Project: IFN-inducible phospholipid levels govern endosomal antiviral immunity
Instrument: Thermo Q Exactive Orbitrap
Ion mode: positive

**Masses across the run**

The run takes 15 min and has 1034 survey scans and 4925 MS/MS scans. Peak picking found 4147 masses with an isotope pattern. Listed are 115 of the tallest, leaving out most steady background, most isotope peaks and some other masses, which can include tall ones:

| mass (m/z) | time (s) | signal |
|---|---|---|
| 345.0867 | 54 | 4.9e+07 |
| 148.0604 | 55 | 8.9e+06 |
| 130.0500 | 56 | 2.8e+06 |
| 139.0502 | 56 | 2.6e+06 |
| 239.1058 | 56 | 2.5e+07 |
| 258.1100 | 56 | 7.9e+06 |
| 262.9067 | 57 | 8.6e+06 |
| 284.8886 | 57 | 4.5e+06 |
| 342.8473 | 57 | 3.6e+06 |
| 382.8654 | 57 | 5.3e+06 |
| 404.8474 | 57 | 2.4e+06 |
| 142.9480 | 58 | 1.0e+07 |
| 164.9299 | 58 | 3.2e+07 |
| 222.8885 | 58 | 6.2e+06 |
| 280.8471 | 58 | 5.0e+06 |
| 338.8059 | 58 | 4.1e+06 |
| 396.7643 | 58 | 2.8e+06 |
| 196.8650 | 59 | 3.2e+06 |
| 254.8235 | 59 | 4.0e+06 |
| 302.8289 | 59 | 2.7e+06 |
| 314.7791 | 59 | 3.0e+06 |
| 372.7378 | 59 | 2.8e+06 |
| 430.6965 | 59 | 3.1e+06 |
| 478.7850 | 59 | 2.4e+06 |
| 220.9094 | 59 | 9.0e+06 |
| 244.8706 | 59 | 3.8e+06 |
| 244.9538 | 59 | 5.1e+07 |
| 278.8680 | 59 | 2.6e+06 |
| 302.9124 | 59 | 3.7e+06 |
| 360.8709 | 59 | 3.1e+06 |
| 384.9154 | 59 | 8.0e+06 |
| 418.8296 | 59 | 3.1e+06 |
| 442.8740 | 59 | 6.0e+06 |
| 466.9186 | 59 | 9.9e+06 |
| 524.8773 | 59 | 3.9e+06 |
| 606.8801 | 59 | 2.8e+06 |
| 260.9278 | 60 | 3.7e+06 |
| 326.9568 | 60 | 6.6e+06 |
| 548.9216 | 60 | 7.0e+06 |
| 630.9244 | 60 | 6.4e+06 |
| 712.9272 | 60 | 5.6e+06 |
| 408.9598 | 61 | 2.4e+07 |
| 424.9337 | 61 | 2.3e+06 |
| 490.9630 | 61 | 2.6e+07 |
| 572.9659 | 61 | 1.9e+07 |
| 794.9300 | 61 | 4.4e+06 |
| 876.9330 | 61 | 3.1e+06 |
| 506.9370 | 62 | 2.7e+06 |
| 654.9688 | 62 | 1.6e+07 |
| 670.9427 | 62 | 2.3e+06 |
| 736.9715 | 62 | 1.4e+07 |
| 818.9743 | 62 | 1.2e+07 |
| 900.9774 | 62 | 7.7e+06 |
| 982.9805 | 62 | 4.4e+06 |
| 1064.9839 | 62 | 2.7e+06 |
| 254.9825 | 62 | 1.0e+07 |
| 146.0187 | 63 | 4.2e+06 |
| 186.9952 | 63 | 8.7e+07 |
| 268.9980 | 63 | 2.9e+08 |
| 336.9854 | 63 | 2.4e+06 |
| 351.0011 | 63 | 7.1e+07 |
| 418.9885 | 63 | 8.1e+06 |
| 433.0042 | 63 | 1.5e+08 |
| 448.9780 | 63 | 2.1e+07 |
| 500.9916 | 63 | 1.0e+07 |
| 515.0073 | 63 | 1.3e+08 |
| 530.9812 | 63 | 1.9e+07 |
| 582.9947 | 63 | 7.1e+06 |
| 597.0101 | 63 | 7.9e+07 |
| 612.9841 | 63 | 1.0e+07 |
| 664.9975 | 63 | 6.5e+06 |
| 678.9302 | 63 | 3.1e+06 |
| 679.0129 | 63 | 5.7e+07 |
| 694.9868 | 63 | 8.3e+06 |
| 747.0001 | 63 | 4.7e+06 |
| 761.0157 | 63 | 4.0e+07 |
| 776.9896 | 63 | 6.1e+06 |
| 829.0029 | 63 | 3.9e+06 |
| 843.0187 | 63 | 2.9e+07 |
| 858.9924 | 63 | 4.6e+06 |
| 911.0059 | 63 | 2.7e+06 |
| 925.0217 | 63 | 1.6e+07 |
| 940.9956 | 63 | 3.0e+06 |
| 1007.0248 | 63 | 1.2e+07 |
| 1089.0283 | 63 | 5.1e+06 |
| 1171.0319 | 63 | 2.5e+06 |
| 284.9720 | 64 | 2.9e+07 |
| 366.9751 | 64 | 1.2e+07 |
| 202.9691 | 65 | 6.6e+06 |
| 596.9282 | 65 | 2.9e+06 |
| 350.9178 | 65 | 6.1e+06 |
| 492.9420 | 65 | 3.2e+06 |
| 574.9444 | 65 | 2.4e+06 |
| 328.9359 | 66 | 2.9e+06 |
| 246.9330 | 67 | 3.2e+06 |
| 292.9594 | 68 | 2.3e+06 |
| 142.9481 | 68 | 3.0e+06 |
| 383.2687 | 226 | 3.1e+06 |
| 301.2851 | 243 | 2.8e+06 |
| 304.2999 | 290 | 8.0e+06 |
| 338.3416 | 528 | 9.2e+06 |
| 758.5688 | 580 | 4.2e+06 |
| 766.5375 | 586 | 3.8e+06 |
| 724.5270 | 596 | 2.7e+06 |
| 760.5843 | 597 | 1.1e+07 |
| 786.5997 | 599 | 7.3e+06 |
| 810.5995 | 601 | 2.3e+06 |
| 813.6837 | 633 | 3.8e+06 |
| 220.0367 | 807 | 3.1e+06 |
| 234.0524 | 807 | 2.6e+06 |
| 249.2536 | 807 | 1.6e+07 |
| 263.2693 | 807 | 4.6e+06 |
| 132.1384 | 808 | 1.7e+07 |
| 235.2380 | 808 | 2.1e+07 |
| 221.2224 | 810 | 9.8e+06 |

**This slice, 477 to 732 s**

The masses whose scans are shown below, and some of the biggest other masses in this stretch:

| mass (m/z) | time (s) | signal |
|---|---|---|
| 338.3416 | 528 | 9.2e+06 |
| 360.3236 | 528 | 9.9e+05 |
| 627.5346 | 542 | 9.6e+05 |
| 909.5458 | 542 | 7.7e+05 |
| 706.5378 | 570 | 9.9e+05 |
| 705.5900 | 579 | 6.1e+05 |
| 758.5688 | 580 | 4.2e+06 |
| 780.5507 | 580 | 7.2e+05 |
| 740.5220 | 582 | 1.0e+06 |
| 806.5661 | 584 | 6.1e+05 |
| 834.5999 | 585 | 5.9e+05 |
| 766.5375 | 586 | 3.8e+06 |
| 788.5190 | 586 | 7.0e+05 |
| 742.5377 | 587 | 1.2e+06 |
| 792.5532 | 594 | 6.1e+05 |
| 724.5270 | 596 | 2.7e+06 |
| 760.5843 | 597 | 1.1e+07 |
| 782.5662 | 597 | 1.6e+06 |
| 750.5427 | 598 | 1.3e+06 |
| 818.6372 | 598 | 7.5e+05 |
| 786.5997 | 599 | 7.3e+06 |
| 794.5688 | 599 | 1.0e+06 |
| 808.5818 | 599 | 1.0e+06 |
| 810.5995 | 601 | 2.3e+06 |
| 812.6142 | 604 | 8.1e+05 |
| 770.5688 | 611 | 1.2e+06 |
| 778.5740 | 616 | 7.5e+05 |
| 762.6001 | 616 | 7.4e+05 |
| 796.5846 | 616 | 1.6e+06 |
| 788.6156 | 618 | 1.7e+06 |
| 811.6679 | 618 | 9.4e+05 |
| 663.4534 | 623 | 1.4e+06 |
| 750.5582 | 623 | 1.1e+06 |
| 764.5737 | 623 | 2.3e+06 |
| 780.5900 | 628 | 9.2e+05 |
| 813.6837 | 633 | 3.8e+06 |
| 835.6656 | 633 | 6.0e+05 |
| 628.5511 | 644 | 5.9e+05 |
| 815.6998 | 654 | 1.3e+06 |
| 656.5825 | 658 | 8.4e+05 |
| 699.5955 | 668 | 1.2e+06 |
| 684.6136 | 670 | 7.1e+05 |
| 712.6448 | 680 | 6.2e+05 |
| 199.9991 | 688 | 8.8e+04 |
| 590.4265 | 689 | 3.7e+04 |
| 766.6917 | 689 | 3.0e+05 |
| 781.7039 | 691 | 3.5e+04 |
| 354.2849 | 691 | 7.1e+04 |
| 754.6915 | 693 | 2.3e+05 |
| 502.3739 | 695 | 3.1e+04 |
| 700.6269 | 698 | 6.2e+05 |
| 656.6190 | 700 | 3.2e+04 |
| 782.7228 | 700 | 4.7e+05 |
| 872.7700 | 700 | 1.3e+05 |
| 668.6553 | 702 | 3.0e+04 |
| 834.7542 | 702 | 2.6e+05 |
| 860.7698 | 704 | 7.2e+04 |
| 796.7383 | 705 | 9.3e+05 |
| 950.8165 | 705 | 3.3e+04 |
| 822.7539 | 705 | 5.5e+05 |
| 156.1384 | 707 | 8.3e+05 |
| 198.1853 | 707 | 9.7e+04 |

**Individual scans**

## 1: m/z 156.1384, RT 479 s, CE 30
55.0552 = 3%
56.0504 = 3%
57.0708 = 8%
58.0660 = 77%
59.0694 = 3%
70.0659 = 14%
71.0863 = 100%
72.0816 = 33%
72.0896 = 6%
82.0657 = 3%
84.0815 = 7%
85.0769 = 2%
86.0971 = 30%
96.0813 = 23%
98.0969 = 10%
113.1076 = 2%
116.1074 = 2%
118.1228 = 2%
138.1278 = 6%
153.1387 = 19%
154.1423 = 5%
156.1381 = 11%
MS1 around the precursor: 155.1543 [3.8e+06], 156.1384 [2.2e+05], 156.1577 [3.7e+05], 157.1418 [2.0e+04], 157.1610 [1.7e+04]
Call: C9H18NO+; most likely C9H17NO as [M+H]+. No structure assigned.
Peak formulas, by exact mass: m/z 57.0708 C4H9+; m/z 58.0660 C3H8N+; m/z 70.0659 C4H8N+; m/z 71.0863 C5H11+; m/z 72.0816 C4H10N+; m/z 84.0815 C5H10N+; m/z 86.0971 C5H12N+; m/z 96.0813 C6H10N+; m/z 98.0969 C6H12N+; m/z 138.1278 C9H16N+; m/z 156.1381 C9H18NO+ (precursor)

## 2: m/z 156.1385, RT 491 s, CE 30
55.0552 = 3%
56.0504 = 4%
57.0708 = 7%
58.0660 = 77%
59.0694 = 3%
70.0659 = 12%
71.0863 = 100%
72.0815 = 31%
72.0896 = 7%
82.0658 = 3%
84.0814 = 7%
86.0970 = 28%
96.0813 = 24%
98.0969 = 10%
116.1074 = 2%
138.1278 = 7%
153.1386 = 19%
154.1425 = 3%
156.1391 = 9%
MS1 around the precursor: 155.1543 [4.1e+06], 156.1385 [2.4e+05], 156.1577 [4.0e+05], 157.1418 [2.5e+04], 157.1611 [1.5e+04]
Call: C9H18NO+; most likely C9H17NO as [M+H]+. No structure assigned.
Peak formulas, by exact mass: m/z 57.0708 C4H9+; m/z 58.0660 C3H8N+; m/z 70.0659 C4H8N+; m/z 71.0863 C5H11+; m/z 72.0815 C4H10N+; m/z 84.0814 C5H10N+; m/z 86.0970 C5H12N+; m/z 96.0813 C6H10N+; m/z 98.0969 C6H12N+; m/z 138.1278 C9H16N+; m/z 156.1391 C9H18NO+ (precursor)

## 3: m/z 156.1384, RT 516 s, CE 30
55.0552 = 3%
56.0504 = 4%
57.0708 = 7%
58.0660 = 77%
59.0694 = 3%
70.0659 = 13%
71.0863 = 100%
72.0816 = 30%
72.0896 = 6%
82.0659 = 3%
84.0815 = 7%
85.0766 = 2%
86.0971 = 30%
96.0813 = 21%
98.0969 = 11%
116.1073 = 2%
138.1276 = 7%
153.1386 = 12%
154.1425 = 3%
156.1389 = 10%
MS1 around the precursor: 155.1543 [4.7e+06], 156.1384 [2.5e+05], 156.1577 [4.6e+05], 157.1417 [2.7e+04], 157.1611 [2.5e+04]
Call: C9H18NO+; most likely C9H17NO as [M+H]+. No structure assigned.
Peak formulas, by exact mass: m/z 57.0708 C4H9+; m/z 58.0660 C3H8N+; m/z 70.0659 C4H8N+; m/z 71.0863 C5H11+; m/z 72.0816 C4H10N+; m/z 84.0815 C5H10N+; m/z 86.0971 C5H12N+; m/z 96.0813 C6H10N+; m/z 98.0969 C6H12N+; m/z 138.1276 C9H16N+; m/z 156.1389 C9H18NO+ (precursor)

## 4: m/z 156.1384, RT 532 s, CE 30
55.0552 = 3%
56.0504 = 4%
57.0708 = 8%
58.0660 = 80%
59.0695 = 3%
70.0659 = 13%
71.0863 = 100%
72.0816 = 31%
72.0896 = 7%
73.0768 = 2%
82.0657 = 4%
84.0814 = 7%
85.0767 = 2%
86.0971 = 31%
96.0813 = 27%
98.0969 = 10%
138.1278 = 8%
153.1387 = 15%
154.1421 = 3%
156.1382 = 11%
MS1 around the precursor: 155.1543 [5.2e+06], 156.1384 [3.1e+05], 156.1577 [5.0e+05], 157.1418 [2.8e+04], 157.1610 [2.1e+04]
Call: C9H18NO+; most likely C9H17NO as [M+H]+. No structure assigned.
Peak formulas, by exact mass: m/z 57.0708 C4H9+; m/z 58.0660 C3H8N+; m/z 70.0659 C4H8N+; m/z 71.0863 C5H11+; m/z 72.0816 C4H10N+; m/z 82.0657 C5H8N+; m/z 84.0814 C5H10N+; m/z 86.0971 C5H12N+; m/z 96.0813 C6H10N+; m/z 98.0969 C6H12N+; m/z 138.1278 C9H16N+; m/z 156.1382 C9H18NO+ (precursor)

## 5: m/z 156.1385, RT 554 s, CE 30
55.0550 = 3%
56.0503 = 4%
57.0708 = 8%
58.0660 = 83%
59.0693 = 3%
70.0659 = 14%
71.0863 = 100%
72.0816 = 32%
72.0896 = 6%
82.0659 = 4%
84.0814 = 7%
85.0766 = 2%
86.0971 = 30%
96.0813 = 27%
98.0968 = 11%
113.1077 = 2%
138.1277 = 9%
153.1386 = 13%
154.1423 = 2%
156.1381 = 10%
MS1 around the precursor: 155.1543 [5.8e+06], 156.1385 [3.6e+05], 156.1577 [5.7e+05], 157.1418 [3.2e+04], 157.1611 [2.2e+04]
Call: C9H18NO+; most likely C9H17NO as [M+H]+. No structure assigned.
Peak formulas, by exact mass: m/z 57.0708 C4H9+; m/z 58.0660 C3H8N+; m/z 70.0659 C4H8N+; m/z 71.0863 C5H11+; m/z 72.0816 C4H10N+; m/z 82.0659 C5H8N+; m/z 84.0814 C5H10N+; m/z 86.0971 C5H12N+; m/z 96.0813 C6H10N+; m/z 98.0968 C6H12N+; m/z 138.1277 C9H16N+; m/z 156.1381 C9H18NO+ (precursor)

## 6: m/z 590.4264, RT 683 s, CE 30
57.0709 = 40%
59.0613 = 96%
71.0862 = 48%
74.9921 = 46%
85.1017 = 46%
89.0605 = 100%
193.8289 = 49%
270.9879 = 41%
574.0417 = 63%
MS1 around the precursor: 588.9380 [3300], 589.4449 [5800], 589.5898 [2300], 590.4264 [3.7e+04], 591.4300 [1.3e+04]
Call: Tentative composition C31H60NO9+.

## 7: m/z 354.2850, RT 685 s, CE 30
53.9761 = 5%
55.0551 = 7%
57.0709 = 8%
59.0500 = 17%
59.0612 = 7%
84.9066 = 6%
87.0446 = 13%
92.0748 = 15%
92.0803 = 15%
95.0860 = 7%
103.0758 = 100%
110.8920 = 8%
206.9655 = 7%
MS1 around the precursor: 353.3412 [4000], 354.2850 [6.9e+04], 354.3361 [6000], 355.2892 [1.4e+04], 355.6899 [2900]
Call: The ion is C17H40NO6+. This scan alone may not settle the call.
Structure candidates for C17H36O6 [M+NH4]+, most likely first: COCCOCCOCCOCCOCCOCCCC(C)C 0.08; CCCCCCOCCOCCOCCOCCOCCOC 0.04; none of these 0.88
Peak formulas, by exact mass: m/z 55.0551 C4H7+; m/z 57.0709 C4H9+; m/z 59.0500 C3H7O+; m/z 87.0446 C4H7O2+; m/z 95.0860 C7H11+; m/z 103.0758 C5H11O2+

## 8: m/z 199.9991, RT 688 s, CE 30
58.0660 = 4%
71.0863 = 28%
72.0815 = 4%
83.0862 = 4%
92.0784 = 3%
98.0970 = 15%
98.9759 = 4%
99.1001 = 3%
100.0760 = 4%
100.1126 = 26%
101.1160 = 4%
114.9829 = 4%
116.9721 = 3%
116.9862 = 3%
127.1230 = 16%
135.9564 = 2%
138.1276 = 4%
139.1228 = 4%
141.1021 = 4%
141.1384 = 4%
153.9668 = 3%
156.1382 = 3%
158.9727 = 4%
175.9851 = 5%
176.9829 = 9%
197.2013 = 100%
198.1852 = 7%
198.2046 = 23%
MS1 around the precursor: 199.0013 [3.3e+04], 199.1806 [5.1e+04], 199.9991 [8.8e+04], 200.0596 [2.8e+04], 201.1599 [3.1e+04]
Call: Formula: undetermined. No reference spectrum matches. The spectrum may be mixed.

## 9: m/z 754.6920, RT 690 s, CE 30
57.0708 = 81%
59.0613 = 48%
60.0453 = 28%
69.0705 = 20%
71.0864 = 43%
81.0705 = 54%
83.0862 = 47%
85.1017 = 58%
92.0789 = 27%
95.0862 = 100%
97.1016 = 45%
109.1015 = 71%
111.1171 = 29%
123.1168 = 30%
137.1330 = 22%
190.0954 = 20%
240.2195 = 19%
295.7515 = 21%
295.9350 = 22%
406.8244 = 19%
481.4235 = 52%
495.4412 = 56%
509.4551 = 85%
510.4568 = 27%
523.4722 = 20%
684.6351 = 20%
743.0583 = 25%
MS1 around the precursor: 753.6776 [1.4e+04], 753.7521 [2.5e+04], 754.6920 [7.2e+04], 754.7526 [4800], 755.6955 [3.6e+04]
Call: The ion is C46H92NO6+. Class: Glycerolipids.
Peak formulas, by exact mass: m/z 57.0708 C4H9+; m/z 69.0705 C5H9+; m/z 71.0864 C5H11+; m/z 81.0705 C6H9+; m/z 83.0862 C6H11+; m/z 85.1017 C6H13+; m/z 95.0862 C7H11+; m/z 97.1016 C7H13+; m/z 109.1015 C8H13+; m/z 111.1171 C8H15+; m/z 123.1168 C9H15+; m/z 137.1330 C10H17+

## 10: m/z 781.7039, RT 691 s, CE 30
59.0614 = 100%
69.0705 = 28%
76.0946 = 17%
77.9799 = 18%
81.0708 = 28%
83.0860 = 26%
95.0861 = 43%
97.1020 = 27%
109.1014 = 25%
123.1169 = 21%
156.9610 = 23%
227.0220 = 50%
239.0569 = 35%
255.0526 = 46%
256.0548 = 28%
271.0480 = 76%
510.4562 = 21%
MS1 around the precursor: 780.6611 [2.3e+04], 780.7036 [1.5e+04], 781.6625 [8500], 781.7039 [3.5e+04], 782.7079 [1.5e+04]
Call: Low-mass fragments fit 123.1169 C9H15+, 109.1014 C8H13+, 97.1020 C7H13+, 95.0861 C7H11+, 83.0860 C6H11+, 69.0705 C5H9+. Formula: undetermined. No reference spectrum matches.

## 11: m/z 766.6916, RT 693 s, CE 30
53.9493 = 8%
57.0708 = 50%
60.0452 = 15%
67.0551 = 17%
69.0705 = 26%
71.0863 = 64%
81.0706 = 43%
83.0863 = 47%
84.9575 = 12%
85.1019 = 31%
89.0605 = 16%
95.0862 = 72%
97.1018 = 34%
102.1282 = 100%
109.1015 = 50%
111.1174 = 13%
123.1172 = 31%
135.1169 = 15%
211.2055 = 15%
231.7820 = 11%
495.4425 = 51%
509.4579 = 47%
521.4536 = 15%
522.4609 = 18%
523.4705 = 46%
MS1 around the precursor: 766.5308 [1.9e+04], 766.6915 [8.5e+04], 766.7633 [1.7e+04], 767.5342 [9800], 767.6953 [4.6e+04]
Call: The ion is C47H92NO6+. Class: Glycerolipids.
Peak formulas, by exact mass: m/z 57.0708 C4H9+; m/z 67.0551 C5H7+; m/z 69.0705 C5H9+; m/z 71.0863 C5H11+; m/z 81.0706 C6H9+; m/z 83.0863 C6H11+; m/z 85.1019 C6H13+; m/z 95.0862 C7H11+; m/z 97.1018 C7H13+; m/z 109.1015 C8H13+; m/z 111.1174 C8H15+; m/z 123.1172 C9H15+; m/z 135.1169 C10H15+; m/z 211.2055 C14H27O+; m/z 495.4425 C31H59O4+; m/z 509.4579 C32H61O4+

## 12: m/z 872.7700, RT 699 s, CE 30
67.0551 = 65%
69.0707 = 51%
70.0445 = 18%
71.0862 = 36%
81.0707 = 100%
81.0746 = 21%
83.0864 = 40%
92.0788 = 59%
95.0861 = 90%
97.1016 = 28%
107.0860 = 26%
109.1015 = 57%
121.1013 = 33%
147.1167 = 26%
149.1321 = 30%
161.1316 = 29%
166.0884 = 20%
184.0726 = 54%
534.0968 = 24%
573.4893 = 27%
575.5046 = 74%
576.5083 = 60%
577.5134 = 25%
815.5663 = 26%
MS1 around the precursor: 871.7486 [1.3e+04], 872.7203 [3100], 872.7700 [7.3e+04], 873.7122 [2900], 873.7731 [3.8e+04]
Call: Low-mass fragments fit 121.1013 C9H13+, 109.1015 C8H13+, 107.0860 C8H11+, 97.1016 C7H13+, 95.0861 C7H11+, 71.0862 C5H11+. Formula: undetermined. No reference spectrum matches.

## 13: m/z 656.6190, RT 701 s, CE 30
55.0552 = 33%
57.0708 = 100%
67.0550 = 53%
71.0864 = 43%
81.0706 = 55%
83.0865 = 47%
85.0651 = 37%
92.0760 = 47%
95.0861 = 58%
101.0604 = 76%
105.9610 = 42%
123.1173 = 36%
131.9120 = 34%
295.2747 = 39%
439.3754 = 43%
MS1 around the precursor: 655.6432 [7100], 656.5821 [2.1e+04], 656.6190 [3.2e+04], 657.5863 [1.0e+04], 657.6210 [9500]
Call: Tentative composition C40H82NO5+.
Peak formulas, by exact mass: m/z 55.0552 C4H7+; m/z 57.0708 C4H9+; m/z 67.0550 C5H7+; m/z 71.0864 C5H11+; m/z 81.0706 C6H9+; m/z 83.0865 C6H11+; m/z 85.0651 C5H9O+; m/z 95.0861 C7H11+; m/z 101.0604 C5H9O2+; m/z 123.1173 C9H15+

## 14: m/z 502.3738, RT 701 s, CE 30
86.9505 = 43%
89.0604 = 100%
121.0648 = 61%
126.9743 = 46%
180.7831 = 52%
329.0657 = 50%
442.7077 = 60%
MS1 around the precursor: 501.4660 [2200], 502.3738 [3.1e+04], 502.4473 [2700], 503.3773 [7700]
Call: Tentative composition C27H52NO7+. Some main peaks are unassigned, so the spectrum may be mixed.

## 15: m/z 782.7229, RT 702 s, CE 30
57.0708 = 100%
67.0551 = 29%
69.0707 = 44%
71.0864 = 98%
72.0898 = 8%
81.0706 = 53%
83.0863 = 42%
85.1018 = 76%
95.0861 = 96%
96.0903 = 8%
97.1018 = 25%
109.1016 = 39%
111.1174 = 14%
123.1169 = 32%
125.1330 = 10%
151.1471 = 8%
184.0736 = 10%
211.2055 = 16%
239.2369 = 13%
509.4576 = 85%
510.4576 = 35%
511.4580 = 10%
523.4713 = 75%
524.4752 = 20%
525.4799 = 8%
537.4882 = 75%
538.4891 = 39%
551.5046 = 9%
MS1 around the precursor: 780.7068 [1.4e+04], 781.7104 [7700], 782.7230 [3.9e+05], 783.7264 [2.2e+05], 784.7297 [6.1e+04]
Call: triacylglycerol; TG 45:0; C48H92O6; [M+NH4]+.
Peak formulas, by exact mass: m/z 57.0708 C4H9+; m/z 67.0551 C5H7+; m/z 69.0707 C5H9+; m/z 71.0864 C5H11+; m/z 81.0706 C6H9+; m/z 83.0863 C6H11+; m/z 85.1018 C6H13+; m/z 95.0861 C7H11+; m/z 97.1018 C7H13+; m/z 109.1016 C8H13+; m/z 111.1174 C8H15+; m/z 123.1169 C9H15+; m/z 125.1330 C9H17+; m/z 211.2055 C14H27O+; m/z 239.2369 C16H31O+; m/z 509.4576 C32H61O4+; m/z 551.5046 C35H67O4+

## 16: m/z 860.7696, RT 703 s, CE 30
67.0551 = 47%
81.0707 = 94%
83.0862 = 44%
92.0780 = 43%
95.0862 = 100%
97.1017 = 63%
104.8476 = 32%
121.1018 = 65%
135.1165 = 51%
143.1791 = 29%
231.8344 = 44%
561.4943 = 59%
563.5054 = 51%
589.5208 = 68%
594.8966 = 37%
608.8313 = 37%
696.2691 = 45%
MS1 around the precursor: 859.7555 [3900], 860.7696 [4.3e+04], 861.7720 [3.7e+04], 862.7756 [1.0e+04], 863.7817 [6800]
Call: C54H102NO6+; most likely C54H98O6 as [M+NH4]+. No structure assigned. Class: Glycerolipids.
Peak formulas, by exact mass: m/z 67.0551 C5H7+; m/z 81.0707 C6H9+; m/z 83.0862 C6H11+; m/z 95.0862 C7H11+; m/z 97.1017 C7H13+; m/z 121.1018 C9H13+; m/z 135.1165 C10H15+; m/z 143.1791 C10H23+; m/z 563.5054 C36H67O4+; m/z 589.5208 C38H69O4+

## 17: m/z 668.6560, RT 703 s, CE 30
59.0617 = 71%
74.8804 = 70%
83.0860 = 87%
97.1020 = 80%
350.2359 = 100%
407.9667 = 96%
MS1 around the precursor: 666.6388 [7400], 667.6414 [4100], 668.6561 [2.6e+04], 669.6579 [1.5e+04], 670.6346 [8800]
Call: Tentative composition C42H86NO4+. This scan alone may not settle the call.

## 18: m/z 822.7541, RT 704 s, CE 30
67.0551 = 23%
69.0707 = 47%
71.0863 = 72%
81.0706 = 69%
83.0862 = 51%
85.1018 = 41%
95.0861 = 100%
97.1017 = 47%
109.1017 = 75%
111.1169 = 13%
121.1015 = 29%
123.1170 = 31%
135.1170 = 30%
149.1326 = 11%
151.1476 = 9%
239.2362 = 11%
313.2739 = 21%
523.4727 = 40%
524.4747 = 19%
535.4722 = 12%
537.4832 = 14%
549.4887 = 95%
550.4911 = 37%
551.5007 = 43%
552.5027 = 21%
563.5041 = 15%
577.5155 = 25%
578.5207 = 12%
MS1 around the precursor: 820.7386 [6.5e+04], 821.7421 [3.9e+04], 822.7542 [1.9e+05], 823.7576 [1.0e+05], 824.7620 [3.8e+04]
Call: triacylglycerol; TG 48:1; C51H96O6; [M+NH4]+.
Peak formulas, by exact mass: m/z 67.0551 C5H7+; m/z 69.0707 C5H9+; m/z 71.0863 C5H11+; m/z 81.0706 C6H9+; m/z 83.0862 C6H11+; m/z 85.1018 C6H13+; m/z 95.0861 C7H11+; m/z 97.1017 C7H13+; m/z 109.1017 C8H13+; m/z 111.1169 C8H15+; m/z 121.1015 C9H13+; m/z 123.1170 C9H15+; m/z 135.1170 C10H15+; m/z 149.1326 C11H17+; m/z 523.4727 C33H63O4+; m/z 549.4887 C35H65O4+; m/z 563.5041 C36H67O4+

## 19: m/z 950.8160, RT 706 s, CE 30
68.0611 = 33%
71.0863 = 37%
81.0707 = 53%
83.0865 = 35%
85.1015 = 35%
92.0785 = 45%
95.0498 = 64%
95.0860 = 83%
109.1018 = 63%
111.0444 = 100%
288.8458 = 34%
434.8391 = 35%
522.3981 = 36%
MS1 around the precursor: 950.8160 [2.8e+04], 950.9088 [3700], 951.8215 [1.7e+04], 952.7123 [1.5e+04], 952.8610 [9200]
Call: The ion is C61H108NO6+.
Peak formulas, by exact mass: m/z 71.0863 C5H11+; m/z 81.0707 C6H9+; m/z 83.0865 C6H11+; m/z 85.1015 C6H13+; m/z 95.0498 C6H7O+; m/z 95.0860 C7H11+; m/z 109.1018 C8H13+; m/z 111.0444 C6H7O2+

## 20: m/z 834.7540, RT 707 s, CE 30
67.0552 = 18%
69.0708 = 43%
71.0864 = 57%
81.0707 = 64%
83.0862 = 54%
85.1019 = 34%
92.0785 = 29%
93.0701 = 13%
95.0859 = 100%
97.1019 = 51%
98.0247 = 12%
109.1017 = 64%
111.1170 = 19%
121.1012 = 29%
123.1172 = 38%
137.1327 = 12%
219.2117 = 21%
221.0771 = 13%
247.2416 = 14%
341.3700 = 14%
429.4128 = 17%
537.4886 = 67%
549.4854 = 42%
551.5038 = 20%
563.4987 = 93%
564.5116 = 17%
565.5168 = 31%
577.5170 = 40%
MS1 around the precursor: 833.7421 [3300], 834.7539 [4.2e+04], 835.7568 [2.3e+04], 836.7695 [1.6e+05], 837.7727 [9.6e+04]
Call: C52H100NO6+; most likely C52H96O6 as [M+NH4]+. No structure assigned. Class: Glycerolipids.
Peak formulas, by exact mass: m/z 67.0552 C5H7+; m/z 69.0708 C5H9+; m/z 71.0864 C5H11+; m/z 81.0707 C6H9+; m/z 83.0862 C6H11+; m/z 85.1019 C6H13+; m/z 93.0701 C7H9+; m/z 95.0859 C7H11+; m/z 97.1019 C7H13+; m/z 109.1017 C8H13+; m/z 111.1170 C8H15+; m/z 121.1012 C9H13+; m/z 123.1172 C9H15+; m/z 137.1327 C10H17+; m/z 219.2117 C16H27+; m/z 537.4886 C34H65O4+

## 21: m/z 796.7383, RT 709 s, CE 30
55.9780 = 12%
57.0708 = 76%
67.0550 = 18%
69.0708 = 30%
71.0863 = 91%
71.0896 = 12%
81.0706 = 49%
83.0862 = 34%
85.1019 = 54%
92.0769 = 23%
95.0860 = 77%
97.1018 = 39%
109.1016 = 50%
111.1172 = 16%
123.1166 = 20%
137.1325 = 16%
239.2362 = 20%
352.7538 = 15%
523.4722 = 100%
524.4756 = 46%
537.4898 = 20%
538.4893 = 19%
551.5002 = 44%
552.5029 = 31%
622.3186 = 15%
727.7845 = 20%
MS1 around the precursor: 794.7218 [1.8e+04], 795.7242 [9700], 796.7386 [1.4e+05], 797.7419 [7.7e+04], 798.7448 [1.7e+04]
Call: Level 3: TG 46:0 | C49H94O6 | [M+NH4]+.
Peak formulas, by exact mass: m/z 57.0708 C4H9+; m/z 67.0550 C5H7+; m/z 69.0708 C5H9+; m/z 71.0863 C5H11+; m/z 81.0706 C6H9+; m/z 83.0862 C6H11+; m/z 85.1019 C6H13+; m/z 95.0860 C7H11+; m/z 97.1018 C7H13+; m/z 109.1016 C8H13+; m/z 111.1172 C8H15+; m/z 123.1166 C9H15+; m/z 137.1325 C10H17+; m/z 537.4898 C34H65O4+

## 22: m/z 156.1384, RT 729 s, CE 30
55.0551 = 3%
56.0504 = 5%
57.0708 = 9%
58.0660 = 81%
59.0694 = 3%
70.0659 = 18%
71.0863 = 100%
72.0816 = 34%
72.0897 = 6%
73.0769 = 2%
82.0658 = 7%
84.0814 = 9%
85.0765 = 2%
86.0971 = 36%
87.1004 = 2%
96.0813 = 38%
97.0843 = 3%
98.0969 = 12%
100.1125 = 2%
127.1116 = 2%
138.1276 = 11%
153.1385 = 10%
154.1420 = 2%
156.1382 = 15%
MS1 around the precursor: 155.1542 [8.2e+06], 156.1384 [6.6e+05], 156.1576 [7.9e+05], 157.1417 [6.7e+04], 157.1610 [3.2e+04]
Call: C9H18NO+; most likely C9H17NO as [M+H]+. No structure assigned.
Peak formulas, by exact mass: m/z 56.0504 C3H6N+; m/z 57.0708 C4H9+; m/z 58.0660 C3H8N+; m/z 70.0659 C4H8N+; m/z 71.0863 C5H11+; m/z 72.0816 C4H10N+; m/z 82.0658 C5H8N+; m/z 84.0814 C5H10N+; m/z 86.0971 C5H12N+; m/z 96.0813 C6H10N+; m/z 98.0969 C6H12N+; m/z 138.1276 C9H16N+; m/z 156.1382 C9H18NO+ (precursor)

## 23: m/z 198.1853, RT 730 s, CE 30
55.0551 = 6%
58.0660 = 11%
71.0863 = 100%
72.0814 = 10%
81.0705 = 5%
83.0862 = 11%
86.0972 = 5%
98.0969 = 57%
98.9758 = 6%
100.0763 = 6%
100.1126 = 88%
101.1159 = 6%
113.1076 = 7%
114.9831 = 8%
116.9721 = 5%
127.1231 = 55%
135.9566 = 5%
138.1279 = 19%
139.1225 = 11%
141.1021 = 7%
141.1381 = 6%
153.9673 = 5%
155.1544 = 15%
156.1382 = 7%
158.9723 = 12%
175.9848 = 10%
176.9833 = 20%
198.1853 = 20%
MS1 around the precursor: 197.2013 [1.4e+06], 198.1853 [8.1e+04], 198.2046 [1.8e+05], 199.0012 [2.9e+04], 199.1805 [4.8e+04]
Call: C12H24NO+; most likely C12H23NO as [M+H]+. No structure assigned.
Peak formulas, by exact mass: m/z 55.0551 C4H7+; m/z 58.0660 C3H8N+; m/z 71.0863 C5H11+; m/z 72.0814 C4H10N+; m/z 81.0705 C6H9+; m/z 83.0862 C6H11+; m/z 86.0972 C5H12N+; m/z 98.0969 C6H12N+; m/z 100.0763 C5H10NO+; m/z 100.1126 C6H14N+; m/z 138.1279 C9H16N+; m/z 156.1382 C9H18NO+; m/z 198.1853 C12H24NO+ (precursor)

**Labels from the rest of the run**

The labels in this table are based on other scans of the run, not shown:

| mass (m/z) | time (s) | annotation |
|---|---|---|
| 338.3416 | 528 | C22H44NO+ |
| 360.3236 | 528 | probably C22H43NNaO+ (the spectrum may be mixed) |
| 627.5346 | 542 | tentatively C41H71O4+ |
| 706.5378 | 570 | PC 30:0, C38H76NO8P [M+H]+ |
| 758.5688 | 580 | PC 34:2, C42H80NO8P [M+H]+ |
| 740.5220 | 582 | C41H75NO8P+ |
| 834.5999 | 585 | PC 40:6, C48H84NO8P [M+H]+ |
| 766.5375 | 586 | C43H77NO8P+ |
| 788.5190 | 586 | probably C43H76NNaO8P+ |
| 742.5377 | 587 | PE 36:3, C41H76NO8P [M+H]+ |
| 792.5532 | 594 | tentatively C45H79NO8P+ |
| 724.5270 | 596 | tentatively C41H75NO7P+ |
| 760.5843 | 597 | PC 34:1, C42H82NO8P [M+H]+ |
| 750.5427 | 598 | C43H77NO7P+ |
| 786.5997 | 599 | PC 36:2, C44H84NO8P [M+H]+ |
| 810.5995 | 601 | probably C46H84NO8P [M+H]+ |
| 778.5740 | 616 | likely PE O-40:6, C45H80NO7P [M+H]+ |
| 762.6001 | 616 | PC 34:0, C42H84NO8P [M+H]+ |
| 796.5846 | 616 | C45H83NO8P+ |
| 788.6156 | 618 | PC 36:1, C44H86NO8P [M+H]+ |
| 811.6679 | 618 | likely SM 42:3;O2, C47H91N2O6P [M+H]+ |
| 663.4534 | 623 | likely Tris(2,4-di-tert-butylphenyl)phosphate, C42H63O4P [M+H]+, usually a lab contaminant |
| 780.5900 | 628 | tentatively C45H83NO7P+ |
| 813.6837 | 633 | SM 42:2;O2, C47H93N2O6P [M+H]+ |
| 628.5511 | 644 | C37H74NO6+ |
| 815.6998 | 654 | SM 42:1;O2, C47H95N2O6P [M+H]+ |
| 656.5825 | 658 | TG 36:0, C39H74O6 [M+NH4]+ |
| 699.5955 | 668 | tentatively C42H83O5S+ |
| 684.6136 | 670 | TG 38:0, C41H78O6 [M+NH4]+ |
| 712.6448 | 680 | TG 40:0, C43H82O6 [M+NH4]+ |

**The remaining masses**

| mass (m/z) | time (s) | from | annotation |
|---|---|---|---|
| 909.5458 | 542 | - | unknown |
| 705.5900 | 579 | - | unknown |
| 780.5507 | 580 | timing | probably [M+Na]+ of the molecule that gives 758.5688 (PC 34:2) |
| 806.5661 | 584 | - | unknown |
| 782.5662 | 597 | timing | probably [M+Na]+ of the molecule that gives 760.5843 (PC 34:1) |
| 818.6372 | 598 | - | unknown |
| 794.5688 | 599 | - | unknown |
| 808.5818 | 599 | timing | probably [M+Na]+ of the molecule that gives 786.5997 (PC 36:2) |
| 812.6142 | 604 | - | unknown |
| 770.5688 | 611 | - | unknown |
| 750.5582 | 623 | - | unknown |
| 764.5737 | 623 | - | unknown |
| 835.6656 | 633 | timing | probably [M+Na]+ of the molecule that gives 813.6837 (SM 42:2;O2) |
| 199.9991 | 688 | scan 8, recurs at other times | unknown (perhaps background, or a peak's tail) |
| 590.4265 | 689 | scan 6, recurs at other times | tentatively C31H60NO9+ (perhaps background, or a peak's tail) |
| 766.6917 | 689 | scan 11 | C47H92NO6+ |
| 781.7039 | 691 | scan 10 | unknown |
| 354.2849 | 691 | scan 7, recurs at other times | probably C17H40NO6+ (perhaps background, or a peak's tail) |
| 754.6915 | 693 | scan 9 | C46H92NO6+ |
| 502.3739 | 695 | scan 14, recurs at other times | tentatively C27H52NO7+ (the spectrum may be mixed) (perhaps background, or a peak's tail) |
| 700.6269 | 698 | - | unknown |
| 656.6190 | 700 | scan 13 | tentatively C40H82NO5+ |
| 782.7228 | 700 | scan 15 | TG 45:0, C48H92O6 [M+NH4]+ |
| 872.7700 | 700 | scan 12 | unknown |
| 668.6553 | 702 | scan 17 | tentatively C42H86NO4+ |
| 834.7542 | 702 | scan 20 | probably C52H96O6 [M+NH4]+ |
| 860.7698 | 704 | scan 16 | probably C54H98O6 [M+NH4]+ |
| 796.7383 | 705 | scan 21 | TG 46:0, C49H94O6 [M+NH4]+ |
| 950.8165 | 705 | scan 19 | C61H108NO6+ |
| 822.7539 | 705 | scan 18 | TG 48:1, C51H96O6 [M+NH4]+ |
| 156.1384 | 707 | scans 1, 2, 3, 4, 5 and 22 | probably C9H17NO [M+H]+ |
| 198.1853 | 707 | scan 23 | probably C12H23NO [M+H]+ |

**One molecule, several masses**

- At 580 s, 2 masses probably come from one molecule, PC 34:2 (C42H80NO8P): 758.5688 [M+H]+ and 780.5507 [M+Na]+.
- At 597 s, 2 masses probably come from one molecule, PC 34:1 (C42H82NO8P): 760.5843 [M+H]+ and 782.5662 [M+Na]+.
- At 599 s, 2 masses probably come from one molecule, PC 36:2 (C44H84NO8P): 786.5997 [M+H]+ and 808.5818 [M+Na]+.
- At 633 s, 2 masses probably come from one molecule, SM 42:2;O2 (C47H93N2O6P): 813.6837 [M+H]+ and 835.6656 [M+Na]+.